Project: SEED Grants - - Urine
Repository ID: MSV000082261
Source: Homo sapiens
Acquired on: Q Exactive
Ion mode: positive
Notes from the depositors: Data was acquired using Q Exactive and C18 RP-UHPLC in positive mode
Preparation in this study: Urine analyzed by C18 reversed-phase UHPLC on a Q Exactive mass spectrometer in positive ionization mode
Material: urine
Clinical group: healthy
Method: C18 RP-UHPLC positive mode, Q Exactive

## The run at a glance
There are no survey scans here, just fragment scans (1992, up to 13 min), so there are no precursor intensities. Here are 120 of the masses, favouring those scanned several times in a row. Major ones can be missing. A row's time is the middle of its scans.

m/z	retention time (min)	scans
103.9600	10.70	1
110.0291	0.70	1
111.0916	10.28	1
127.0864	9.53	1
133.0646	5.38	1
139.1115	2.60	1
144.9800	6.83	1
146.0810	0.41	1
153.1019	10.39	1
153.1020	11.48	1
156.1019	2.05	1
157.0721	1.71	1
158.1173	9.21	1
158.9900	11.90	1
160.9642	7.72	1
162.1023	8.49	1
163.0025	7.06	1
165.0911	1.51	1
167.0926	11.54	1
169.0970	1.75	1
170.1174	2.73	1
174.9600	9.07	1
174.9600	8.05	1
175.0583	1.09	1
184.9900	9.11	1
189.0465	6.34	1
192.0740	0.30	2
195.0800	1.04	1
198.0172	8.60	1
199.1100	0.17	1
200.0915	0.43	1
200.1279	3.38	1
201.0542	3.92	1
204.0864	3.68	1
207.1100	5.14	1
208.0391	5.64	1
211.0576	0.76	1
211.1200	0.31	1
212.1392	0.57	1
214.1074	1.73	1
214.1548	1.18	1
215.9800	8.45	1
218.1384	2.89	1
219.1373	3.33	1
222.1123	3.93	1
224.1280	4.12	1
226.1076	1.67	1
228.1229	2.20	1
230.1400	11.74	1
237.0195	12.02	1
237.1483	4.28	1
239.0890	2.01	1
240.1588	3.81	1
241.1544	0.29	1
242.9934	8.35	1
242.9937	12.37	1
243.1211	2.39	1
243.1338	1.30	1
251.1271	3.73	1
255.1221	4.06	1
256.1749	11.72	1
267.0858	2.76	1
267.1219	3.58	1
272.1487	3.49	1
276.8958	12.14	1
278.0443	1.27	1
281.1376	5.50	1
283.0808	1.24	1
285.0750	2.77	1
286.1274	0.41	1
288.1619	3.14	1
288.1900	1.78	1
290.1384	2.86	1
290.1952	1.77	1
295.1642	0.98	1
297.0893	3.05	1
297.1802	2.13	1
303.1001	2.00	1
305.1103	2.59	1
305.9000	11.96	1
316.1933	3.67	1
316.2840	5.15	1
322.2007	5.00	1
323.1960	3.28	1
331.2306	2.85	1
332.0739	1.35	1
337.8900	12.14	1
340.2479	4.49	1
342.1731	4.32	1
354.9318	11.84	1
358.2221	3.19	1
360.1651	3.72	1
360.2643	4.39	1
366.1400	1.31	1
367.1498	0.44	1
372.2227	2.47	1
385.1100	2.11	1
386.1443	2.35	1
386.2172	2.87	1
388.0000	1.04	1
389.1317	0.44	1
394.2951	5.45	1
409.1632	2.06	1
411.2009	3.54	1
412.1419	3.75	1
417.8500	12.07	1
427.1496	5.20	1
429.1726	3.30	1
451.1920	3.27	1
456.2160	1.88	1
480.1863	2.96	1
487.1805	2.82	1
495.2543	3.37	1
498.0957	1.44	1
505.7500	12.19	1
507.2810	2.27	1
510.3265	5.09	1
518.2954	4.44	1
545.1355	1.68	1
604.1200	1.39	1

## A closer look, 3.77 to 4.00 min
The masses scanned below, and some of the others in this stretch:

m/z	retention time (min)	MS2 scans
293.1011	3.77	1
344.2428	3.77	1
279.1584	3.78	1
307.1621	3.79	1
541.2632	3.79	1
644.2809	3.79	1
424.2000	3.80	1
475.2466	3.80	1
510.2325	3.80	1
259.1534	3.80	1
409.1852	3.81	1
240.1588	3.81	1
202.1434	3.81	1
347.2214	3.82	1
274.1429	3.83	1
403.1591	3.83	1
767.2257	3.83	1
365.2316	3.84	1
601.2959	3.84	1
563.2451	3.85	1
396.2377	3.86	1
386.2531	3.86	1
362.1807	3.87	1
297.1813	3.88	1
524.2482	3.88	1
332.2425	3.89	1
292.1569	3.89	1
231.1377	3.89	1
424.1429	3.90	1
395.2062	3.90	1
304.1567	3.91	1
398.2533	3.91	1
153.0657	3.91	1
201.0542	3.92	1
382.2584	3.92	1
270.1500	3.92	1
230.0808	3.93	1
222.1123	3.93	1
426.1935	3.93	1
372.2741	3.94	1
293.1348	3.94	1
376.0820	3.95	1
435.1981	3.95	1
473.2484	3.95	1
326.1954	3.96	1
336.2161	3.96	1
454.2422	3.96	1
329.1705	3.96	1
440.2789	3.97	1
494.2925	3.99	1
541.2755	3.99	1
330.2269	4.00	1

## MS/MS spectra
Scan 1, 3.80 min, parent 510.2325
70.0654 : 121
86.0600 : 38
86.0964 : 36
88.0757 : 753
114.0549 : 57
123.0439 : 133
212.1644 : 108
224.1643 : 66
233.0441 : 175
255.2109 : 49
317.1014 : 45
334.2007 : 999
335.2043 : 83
Ion C25H36NO10+, likely [M+H]+ of C25H35NO10; structure open.
Peaks:
  70.0654 C4H8N+
  88.0757 C4H10NO+
  114.0549 C5H8NO2+
  123.0439 C7H7O2+
  212.1644 C12H22NO2+
  224.1643 C13H22NO2+
  233.0441 C12H9O5+
  255.2109 C19H27+
  317.1014 C17H17O6+
  334.2007 C19H28NO4+

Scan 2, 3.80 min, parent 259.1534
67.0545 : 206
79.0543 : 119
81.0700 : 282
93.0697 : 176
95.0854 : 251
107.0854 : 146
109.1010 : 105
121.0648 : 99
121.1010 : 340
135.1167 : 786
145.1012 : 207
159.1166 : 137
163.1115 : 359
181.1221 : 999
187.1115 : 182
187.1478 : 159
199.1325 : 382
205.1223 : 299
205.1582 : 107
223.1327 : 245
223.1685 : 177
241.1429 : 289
Ion C13H23O5+, likely [M+H]+ of C13H22O5; structure open.
Candidates for C13H22O5 [M+H]+, with the chance of each:
  0.38 7-[(2R,5R)-5-(carboxymethyl)oxolan-2-yl]heptanoic acid, O=C(O)CCCCCCC1CCC(CC(=O)O)O1
  0.62 none of these
Peaks:
  67.0545 C5H7+
  79.0543 C6H7+
  81.0700 C6H9+
  93.0697 C7H9+
  95.0854 C7H11+
  107.0854 C8H11+
  109.1010 C8H13+
  121.0648 C8H9O+
  121.1010 C9H13+
  135.1167 C10H15+
  145.1012 C11H13+
  159.1166 C12H15+
  163.1115 C11H15O+
  181.1221 C11H17O2+ (C2H6O3 lost)
  187.1115 C13H15O+
  199.1325 C11H19O3+ (C2H4O2 lost)
  205.1223 C13H17O2+ (3 H2O lost)
  223.1327 C13H19O3+ (2 H2O lost)
  241.1429 C13H21O4+ (H2O lost)

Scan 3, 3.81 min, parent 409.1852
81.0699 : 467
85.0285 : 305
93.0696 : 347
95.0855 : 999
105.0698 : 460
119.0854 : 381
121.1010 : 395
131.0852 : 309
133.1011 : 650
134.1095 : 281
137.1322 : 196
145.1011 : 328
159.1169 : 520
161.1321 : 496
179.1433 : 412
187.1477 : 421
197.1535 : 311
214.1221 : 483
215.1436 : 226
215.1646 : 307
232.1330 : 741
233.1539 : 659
The ion is C21H29O8+.
Peaks:
  81.0699 C6H9+
  85.0285 C4H5O2+
  93.0696 C7H9+
  95.0855 C7H11+
  105.0698 C8H9+
  119.0854 C9H11+
  121.1010 C9H13+
  131.0852 C10H11+
  133.1011 C10H13+
  134.1095 C10H14+•
  137.1322 C10H17+
  145.1011 C11H13+
  159.1169 C12H15+
  161.1321 C12H17+
  179.1433 C12H19O+
  187.1477 C14H19+
  197.1535 C12H21O2+
  215.1436 C15H19O+
  215.1646 C12H23O3+
  233.1539 C15H21O2+

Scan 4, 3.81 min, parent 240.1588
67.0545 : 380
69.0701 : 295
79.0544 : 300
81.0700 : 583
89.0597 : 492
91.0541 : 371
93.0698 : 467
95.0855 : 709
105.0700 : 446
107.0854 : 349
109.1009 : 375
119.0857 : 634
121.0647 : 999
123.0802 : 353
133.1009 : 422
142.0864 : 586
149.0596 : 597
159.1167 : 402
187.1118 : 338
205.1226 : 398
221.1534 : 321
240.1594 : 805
The ion is C13H22NO3+.
Peaks:
  67.0545 C5H7+
  69.0701 C5H9+
  79.0544 C6H7+
  81.0700 C6H9+
  91.0541 C7H7+
  93.0698 C7H9+
  95.0855 C7H11+
  105.0700 C8H9+
  107.0854 C8H11+
  109.1009 C8H13+
  119.0857 C9H11+
  121.0647 C8H9O+
  123.0802 C8H11O+
  133.1009 C10H13+
  159.1167 C12H15+
  187.1118 C13H15O+ (2 H2O + NH3 lost)
  205.1226 C13H17O2+ (H2O + NH3 lost)
  240.1594 C13H22NO3+ precursor

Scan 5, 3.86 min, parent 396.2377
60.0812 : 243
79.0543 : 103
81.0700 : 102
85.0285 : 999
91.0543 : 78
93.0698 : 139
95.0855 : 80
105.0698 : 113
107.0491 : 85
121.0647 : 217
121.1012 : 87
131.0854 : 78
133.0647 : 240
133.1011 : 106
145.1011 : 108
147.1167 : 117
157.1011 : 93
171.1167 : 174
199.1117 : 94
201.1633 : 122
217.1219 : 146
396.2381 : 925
Lipid: CAR 14:4;O2 (C21H33NO6, [M+H]+). Only the carbons, unsaturation and extra oxygens of the chain are known.
Peaks:
  60.0812 C3H10N+
  79.0543 C6H7+
  81.0700 C6H9+
  85.0285 C4H5O2+
  91.0543 C7H7+
  93.0698 C7H9+
  95.0855 C7H11+
  105.0698 C8H9+
  107.0491 C7H7O+
  121.0647 C8H9O+
  121.1012 C9H13+
  131.0854 C10H11+
  133.0647 C9H9O+
  133.1011 C10H13+
  145.1011 C11H13+
  147.1167 C11H15+
  157.1011 C12H13+
  171.1167 C13H15+
  199.1117 C14H15O+
  201.1633 C15H21+
  217.1219 C14H17O2+
  396.2381 C21H34NO6+ precursor

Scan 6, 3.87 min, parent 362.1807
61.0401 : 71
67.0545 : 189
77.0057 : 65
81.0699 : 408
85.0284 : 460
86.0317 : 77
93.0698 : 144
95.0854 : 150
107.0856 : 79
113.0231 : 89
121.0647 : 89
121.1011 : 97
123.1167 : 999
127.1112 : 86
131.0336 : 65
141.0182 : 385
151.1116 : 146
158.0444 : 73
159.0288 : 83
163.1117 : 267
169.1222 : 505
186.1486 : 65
Ion C16H28NO8+, likely [M+NH4]+ of C16H24O8; structure open.
Peaks:
  67.0545 C5H7+
  81.0699 C6H9+
  85.0284 C4H5O2+
  93.0698 C7H9+
  95.0854 C7H11+
  107.0856 C8H11+
  113.0231 C5H5O3+
  121.0647 C8H9O+
  121.1011 C9H13+
  123.1167 C9H15+
  127.1112 C8H15O+
  131.0336 C5H7O4+
  141.0182 C6H5O4+
  151.1116 C10H15O+
  158.0444 C6H8NO4+
  159.0288 C6H7O5+
  163.1117 C11H15O+
  169.1222 C10H17O2+
  186.1486 C10H20NO2+

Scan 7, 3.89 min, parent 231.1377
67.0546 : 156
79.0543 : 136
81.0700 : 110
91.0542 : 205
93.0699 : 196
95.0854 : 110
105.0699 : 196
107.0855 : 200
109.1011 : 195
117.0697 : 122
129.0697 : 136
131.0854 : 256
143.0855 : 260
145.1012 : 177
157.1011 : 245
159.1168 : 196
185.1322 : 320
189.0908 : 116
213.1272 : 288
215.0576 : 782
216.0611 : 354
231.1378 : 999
The ion is C15H19O2+.
Peaks:
  67.0546 C5H7+
  79.0543 C6H7+
  81.0700 C6H9+
  91.0542 C7H7+
  93.0699 C7H9+
  95.0854 C7H11+
  105.0699 C8H9+
  107.0855 C8H11+
  109.1011 C8H13+
  117.0697 C9H9+
  129.0697 C10H9+
  131.0854 C10H11+
  143.0855 C11H11+ (C4H8O2 lost)
  145.1012 C11H13+ (C4H6O2 lost)
  157.1011 C12H13+ (C3H6O2 lost)
  159.1168 C12H15+ (C3H4O2 lost)
  185.1322 C14H17+ (CH2O2 lost)
  189.0908 C12H13O2+ (C3H6 lost)
  213.1272 C15H17O+ (H2O lost)
  231.1378 C15H19O2+ precursor

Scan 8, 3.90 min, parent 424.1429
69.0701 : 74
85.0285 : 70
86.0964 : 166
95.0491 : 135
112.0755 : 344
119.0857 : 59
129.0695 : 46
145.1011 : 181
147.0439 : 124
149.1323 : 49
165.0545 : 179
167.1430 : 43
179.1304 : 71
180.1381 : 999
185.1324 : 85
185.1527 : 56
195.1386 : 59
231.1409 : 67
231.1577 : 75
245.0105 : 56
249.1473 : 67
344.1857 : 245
Tentative formulas, best first: C20H26NO7S+, score 0.12. Neutral losses: SO3 to 344.1857. By mass alone: 145.1011 C11H13+, 119.0857 C9H11+, 112.0755 C6H10NO+, 95.0491 C6H7O+, 86.0964 C5H12N+, 85.0285 C4H5O2+, 69.0701 C5H9+.

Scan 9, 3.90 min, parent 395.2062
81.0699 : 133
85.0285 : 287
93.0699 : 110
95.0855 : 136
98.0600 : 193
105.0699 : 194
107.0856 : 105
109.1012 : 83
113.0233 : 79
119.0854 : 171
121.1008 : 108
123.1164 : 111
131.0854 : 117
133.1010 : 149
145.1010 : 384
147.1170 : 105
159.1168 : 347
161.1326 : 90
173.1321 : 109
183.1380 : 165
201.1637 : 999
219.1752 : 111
Tentative composition C21H31O7+.
Peaks:
  81.0699 C6H9+
  85.0285 C4H5O2+
  93.0699 C7H9+
  95.0855 C7H11+
  105.0699 C8H9+
  107.0856 C8H11+
  109.1012 C8H13+
  113.0233 C5H5O3+
  119.0854 C9H11+
  121.1008 C9H13+
  123.1164 C9H15+
  131.0854 C10H11+
  133.1010 C10H13+
  145.1010 C11H13+
  147.1170 C11H15+
  159.1168 C12H15+
  161.1326 C12H17+
  173.1321 C13H17+
  183.1380 C11H19O2+
  201.1637 C15H21+
  219.1752 C15H23O+

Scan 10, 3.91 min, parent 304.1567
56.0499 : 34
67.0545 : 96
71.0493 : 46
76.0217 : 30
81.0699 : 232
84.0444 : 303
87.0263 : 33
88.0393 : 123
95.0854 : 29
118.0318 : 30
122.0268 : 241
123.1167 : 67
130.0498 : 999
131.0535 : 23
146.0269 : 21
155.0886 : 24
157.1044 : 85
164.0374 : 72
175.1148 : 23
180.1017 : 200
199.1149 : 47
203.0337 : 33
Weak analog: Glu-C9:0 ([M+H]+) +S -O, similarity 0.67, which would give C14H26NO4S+. Tentative formulas, best first: C14H26NO4S+, score 0.89. Top candidate: [M+H]+ of C14H25NO4S. Assuming C14H26NO4S+: assigned ions: 199.1149 C11H19OS+, 180.1017 C10H14NO2+, 164.0374 C5H10NO3S+, 157.1044 C9H17S+, 130.0498 C5H8NO3+, 123.1167 C9H15+, 122.0268 C3H8NO2S+, 88.0393 C3H6NO2+, 84.0444 C4H6NO+, 81.0699 C6H9+, 71.0493 C4H7O+, 67.0545 C5H7+.

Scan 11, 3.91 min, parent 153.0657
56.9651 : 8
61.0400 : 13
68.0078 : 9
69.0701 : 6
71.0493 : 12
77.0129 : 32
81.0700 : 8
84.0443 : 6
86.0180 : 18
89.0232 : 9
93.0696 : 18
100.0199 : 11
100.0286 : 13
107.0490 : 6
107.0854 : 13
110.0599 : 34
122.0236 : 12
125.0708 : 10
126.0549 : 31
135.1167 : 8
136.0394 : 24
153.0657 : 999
Likely N1-Methyl-2-pyridone-5-carboxamide, Cn1cc(C(N)=O)ccc1=O (C7H8N2O2, [M+H]+).
Candidates for C7H8N2O2 [M+H]+, with the chance of each:
  0.85 N1-Methyl-2-pyridone-5-carboxamide, Cn1cc(C(N)=O)ccc1=O
  0.15 none of these
Peaks:
  69.0701 C5H9+ (C2N2O2 lost)
  71.0493 C4H7O+ (C3H2N2O lost)
  77.0129 C4HN2+ (C3H8O2 lost)
  81.0700 C6H9+ (CN2O2 lost)
  84.0443 C4H6NO+ (C3H3NO lost)
  110.0599 C6H8NO+ (HNCO lost)
  122.0236 C6H4NO2+ (CH5N lost)
  125.0708 C6H9N2O+ (CO lost)
  126.0549 C6H8NO2+ (HCN lost)
  136.0394 C7H6NO2+ (NH3 lost)
  153.0657 C7H9N2O2+ precursor

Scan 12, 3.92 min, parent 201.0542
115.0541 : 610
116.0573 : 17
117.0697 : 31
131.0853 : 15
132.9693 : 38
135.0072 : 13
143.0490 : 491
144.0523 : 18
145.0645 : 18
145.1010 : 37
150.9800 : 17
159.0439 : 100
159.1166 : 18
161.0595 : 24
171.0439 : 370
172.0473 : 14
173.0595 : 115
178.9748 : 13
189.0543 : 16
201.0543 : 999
The ion is C12H9O3+.
Peaks:
  115.0541 C9H7+ (C3H2O3 lost)
  117.0697 C9H9+ (C3O3 lost)
  143.0490 C10H7O+ (C2H2O2 lost)
  159.0439 C10H7O2+ (C2H2O lost)
  171.0439 C11H7O2+ (CH2O lost)
  173.0595 C11H9O2+ (CO lost)
  201.0543 C12H9O3+ precursor

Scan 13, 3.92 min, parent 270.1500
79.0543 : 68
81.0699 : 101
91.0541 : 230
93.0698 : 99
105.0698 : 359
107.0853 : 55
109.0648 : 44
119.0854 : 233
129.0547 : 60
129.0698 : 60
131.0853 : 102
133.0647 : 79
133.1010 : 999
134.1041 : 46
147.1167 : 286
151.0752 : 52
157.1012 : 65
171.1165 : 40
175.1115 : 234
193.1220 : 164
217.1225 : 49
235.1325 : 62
By mass alone: 157.1012 C12H13+, 147.1167 C11H15+, 133.1010 C10H13+, 131.0853 C10H11+, 129.0698 C10H9+, 119.0854 C9H11+, 107.0853 C8H11+, 105.0698 C8H9+, 93.0698 C7H9+, 91.0541 C7H7+, 81.0699 C6H9+, 79.0543 C6H7+.

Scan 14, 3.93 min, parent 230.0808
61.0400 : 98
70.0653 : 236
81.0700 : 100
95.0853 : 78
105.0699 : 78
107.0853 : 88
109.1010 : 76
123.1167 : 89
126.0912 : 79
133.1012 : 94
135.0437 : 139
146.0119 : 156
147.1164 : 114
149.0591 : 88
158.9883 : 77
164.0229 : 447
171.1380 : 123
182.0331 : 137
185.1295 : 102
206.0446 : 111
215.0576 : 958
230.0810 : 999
Ion C13H12NO3+, likely [M+H]+ of C13H11NO3; structure open.

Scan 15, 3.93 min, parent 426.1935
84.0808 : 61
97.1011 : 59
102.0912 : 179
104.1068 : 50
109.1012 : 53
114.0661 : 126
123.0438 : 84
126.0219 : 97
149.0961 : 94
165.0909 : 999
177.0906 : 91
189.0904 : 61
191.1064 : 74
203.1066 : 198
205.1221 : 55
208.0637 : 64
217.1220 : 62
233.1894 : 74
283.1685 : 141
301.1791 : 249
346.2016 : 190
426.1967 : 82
Ion C21H32NO6S+, likely [M+H]+ of C21H31NO6S; structure open.
Peaks:
  84.0808 C5H10N+
  97.1011 C7H13+
  102.0912 C5H12NO+
  104.1068 C5H14NO+
  109.1012 C8H13+
  123.0438 C7H7O2+
  126.0219 C2H8NO3S+
  149.0961 C10H13O+
  165.0909 C10H13O2+
  177.0906 C11H13O2+
  189.0904 C12H13O2+
  191.1064 C12H15O2+
  203.1066 C13H15O2+
  205.1221 C13H17O2+
  208.0637 C7H14NO4S+
  217.1220 C14H17O2+
  233.1894 C16H25O+
  283.1685 C19H23O2+
  301.1791 C19H25O3+
  346.2016 C20H28NO4+ (CH4O2S lost)
  426.1967 C21H32NO6S+ precursor

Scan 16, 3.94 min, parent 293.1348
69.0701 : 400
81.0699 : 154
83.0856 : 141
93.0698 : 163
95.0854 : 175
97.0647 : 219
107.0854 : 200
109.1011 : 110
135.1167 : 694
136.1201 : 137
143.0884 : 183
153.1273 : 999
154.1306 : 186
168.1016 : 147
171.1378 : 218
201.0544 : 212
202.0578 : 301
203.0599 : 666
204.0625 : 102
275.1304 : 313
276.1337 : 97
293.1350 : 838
Tentative composition C14H22NaO5+. This ion alone may not settle the call.
Peaks:
  69.0701 C5H9+
  81.0699 C6H9+
  83.0856 C6H11+
  93.0698 C7H9+
  95.0854 C7H11+
  97.0647 C6H9O+
  107.0854 C8H11+
  109.1011 C8H13+
  135.1167 C10H15+
  153.1273 C10H17O+
  171.1378 C10H19O2+
  293.1350 C14H22NaO5+ precursor

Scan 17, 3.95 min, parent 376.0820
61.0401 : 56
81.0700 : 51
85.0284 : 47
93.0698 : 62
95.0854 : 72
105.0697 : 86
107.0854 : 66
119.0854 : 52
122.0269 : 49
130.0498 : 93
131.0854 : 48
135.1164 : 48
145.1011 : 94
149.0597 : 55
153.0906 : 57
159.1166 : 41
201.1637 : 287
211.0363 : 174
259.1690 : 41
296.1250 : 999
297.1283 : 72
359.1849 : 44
Ion C16H19NNaO6S+, likely [M+Na]+ of C16H19NO6S; structure open. This ion alone may not settle the call.
Peaks:
  81.0700 C6H9+
  85.0284 C4H5O2+
  93.0698 C7H9+
  95.0854 C7H11+
  105.0697 C8H9+
  107.0854 C8H11+
  119.0854 C9H11+
  122.0269 C3H8NO2S+
  130.0498 C5H8NO3+
  131.0854 C10H11+
  135.1164 C10H15+
  145.1011 C11H13+
  149.0597 C9H9O2+
  153.0906 C9H13O2+
  159.1166 C12H15+
  211.0363 C11H8NaO3+
  296.1250 C16H19NNaO3+ (SO3 lost)

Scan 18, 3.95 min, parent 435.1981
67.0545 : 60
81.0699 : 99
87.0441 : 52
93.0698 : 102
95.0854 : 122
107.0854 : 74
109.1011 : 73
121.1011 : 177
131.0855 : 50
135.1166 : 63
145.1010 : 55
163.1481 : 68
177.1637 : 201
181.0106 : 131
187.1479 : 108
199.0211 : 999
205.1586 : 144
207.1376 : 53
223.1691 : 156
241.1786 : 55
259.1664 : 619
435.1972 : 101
Ion C21H32NaO8+, likely [M+Na]+ of C21H32O8; structure open.
Peaks:
  67.0545 C5H7+
  81.0699 C6H9+
  87.0441 C4H7O2+
  93.0698 C7H9+
  95.0854 C7H11+
  107.0854 C8H11+
  109.1011 C8H13+
  121.1011 C9H13+
  131.0855 C10H11+
  135.1166 C10H15+
  145.1010 C11H13+
  163.1481 C12H19+
  177.1637 C13H21+
  181.0106 C6H6NaO5+
  187.1479 C14H19+
  199.0211 C6H8NaO6+
  205.1586 C14H21O+
  207.1376 C13H19O2+
  223.1691 C14H23O2+
  259.1664 C15H24NaO2+
  435.1972 C21H32NaO8+ precursor

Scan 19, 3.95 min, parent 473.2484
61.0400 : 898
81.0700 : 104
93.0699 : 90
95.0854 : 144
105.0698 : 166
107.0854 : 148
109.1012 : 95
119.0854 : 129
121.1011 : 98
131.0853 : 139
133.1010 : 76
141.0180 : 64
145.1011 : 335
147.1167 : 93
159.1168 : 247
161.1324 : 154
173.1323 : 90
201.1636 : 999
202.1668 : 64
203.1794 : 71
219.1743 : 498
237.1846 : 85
Tentative formulas, best first: C22H37N2O9+, score 0.65. Assuming C22H37N2O9+: fragment formulas: 237.1846 C15H25O2+, 219.1743 C15H23O+, 203.1794 C15H23+, 201.1636 C15H21+, 173.1323 C13H17+, 161.1324 C12H17+, 159.1168 C12H15+, 147.1167 C11H15+, 145.1011 C11H13+, 141.0180 C6H5O4+, 133.1010 C10H13+, 131.0853 C10H11+, 121.1011 C9H13+, 119.0854 C9H11+, 109.1012 C8H13+, 107.0854 C8H11+, 105.0698 C8H9+, 95.0854 C7H11+, 93.0699 C7H9+, 81.0700 C6H9+.

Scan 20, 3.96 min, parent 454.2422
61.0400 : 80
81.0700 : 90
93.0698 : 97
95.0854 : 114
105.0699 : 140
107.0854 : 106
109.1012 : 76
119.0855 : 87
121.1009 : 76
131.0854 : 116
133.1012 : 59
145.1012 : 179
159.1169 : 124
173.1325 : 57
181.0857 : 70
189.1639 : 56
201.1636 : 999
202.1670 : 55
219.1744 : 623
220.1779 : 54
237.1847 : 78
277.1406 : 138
Tentative composition C23H36NO8+. This ion alone may not settle the call.
Peaks:
  81.0700 C6H9+
  93.0698 C7H9+
  95.0854 C7H11+
  105.0699 C8H9+
  107.0854 C8H11+
  109.1012 C8H13+
  119.0855 C9H11+
  121.1009 C9H13+
  131.0854 C10H11+
  133.1012 C10H13+
  145.1012 C11H13+
  159.1169 C12H15+
  173.1325 C13H17+
  181.0857 C10H13O3+
  189.1639 C14H21+
  201.1636 C15H21+
  219.1744 C15H23O+
  237.1847 C15H25O2+

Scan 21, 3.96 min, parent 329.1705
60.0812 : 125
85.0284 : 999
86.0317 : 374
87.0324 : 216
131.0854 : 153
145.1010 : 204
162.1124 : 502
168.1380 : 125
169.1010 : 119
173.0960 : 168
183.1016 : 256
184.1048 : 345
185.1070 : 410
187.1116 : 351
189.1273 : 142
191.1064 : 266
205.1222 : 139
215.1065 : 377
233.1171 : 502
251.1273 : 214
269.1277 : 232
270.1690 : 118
Tentative formulas, best first: C15H25N2O6+, score 0.23. By mass alone: 168.1380 C10H18NO+, 162.1124 C7H16NO3+, 145.1010 C11H13+, 131.0854 C10H11+, 85.0284 C4H5O2+, 60.0812 C3H10N+.

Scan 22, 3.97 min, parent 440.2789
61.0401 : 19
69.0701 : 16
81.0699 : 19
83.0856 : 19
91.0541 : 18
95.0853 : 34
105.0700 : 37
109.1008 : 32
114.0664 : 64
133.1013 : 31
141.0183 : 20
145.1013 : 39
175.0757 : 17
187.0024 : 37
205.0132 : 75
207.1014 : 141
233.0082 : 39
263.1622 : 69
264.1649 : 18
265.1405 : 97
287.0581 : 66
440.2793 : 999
By mass alone: 145.1013 C11H13+, 141.0183 C6H5O4+, 133.1013 C10H13+, 114.0664 C4H8N3O+, 109.1008 C8H13+, 105.0700 C8H9+, 95.0853 C7H11+, 91.0541 C7H7+, 83.0856 C6H11+, 81.0699 C6H9+, 69.0701 C5H9+.

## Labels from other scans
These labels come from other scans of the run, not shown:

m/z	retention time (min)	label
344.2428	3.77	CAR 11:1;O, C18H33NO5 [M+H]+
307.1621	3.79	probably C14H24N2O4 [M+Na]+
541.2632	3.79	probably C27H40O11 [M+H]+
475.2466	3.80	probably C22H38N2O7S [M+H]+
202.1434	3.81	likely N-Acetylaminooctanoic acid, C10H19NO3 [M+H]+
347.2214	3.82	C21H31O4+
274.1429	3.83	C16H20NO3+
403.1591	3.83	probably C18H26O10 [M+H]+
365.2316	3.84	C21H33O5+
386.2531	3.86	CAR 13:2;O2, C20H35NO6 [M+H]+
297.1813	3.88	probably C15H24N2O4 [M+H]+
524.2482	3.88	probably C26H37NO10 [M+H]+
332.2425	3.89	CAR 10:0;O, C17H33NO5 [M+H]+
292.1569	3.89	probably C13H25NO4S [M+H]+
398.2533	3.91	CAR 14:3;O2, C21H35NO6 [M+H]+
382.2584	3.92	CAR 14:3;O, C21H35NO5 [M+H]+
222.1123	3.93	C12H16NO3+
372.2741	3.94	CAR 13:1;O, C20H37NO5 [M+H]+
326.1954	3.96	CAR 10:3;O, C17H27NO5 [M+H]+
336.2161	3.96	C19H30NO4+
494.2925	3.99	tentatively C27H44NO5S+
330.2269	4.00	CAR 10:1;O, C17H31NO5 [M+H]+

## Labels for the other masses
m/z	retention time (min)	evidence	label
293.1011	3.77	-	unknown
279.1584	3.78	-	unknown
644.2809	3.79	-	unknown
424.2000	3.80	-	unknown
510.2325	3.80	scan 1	probably C25H35NO10 [M+H]+
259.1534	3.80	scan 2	probably C13H22O5 [M+H]+
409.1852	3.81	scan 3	C21H29O8+
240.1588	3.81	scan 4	C13H22NO3+
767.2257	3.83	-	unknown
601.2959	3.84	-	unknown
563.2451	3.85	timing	probably [M+Na]+ of the molecule that gives 541.2632 (C27H40O11)
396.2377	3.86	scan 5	CAR 14:4;O2, C21H33NO6 [M+H]+
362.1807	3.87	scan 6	probably C16H24O8 [M+NH4]+
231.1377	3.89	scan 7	C15H19O2+
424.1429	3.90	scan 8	unknown
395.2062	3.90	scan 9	tentatively C21H31O7+
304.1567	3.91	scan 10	unknown
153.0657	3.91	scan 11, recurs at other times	likely N1-Methyl-2-pyridone-5-carboxamide, C7H8N2O2 [M+H]+ (perhaps background, or a peak's tail)
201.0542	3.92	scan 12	C12H9O3+
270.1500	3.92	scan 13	unknown
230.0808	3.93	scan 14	probably C13H11NO3 [M+H]+
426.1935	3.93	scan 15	probably C21H31NO6S [M+H]+
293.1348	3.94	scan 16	tentatively C14H22NaO5+
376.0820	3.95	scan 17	probably C16H19NO6S [M+Na]+
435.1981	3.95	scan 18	probably C21H32O8 [M+Na]+
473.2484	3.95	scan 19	unknown
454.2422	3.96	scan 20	tentatively C23H36NO8+
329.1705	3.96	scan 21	unknown
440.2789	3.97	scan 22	unknown
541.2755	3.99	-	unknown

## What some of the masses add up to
- At 3.79 min, 2 masses probably come from one molecule, C27H40O11: 541.2632 [M+H]+ and 563.2451 [M+Na]+.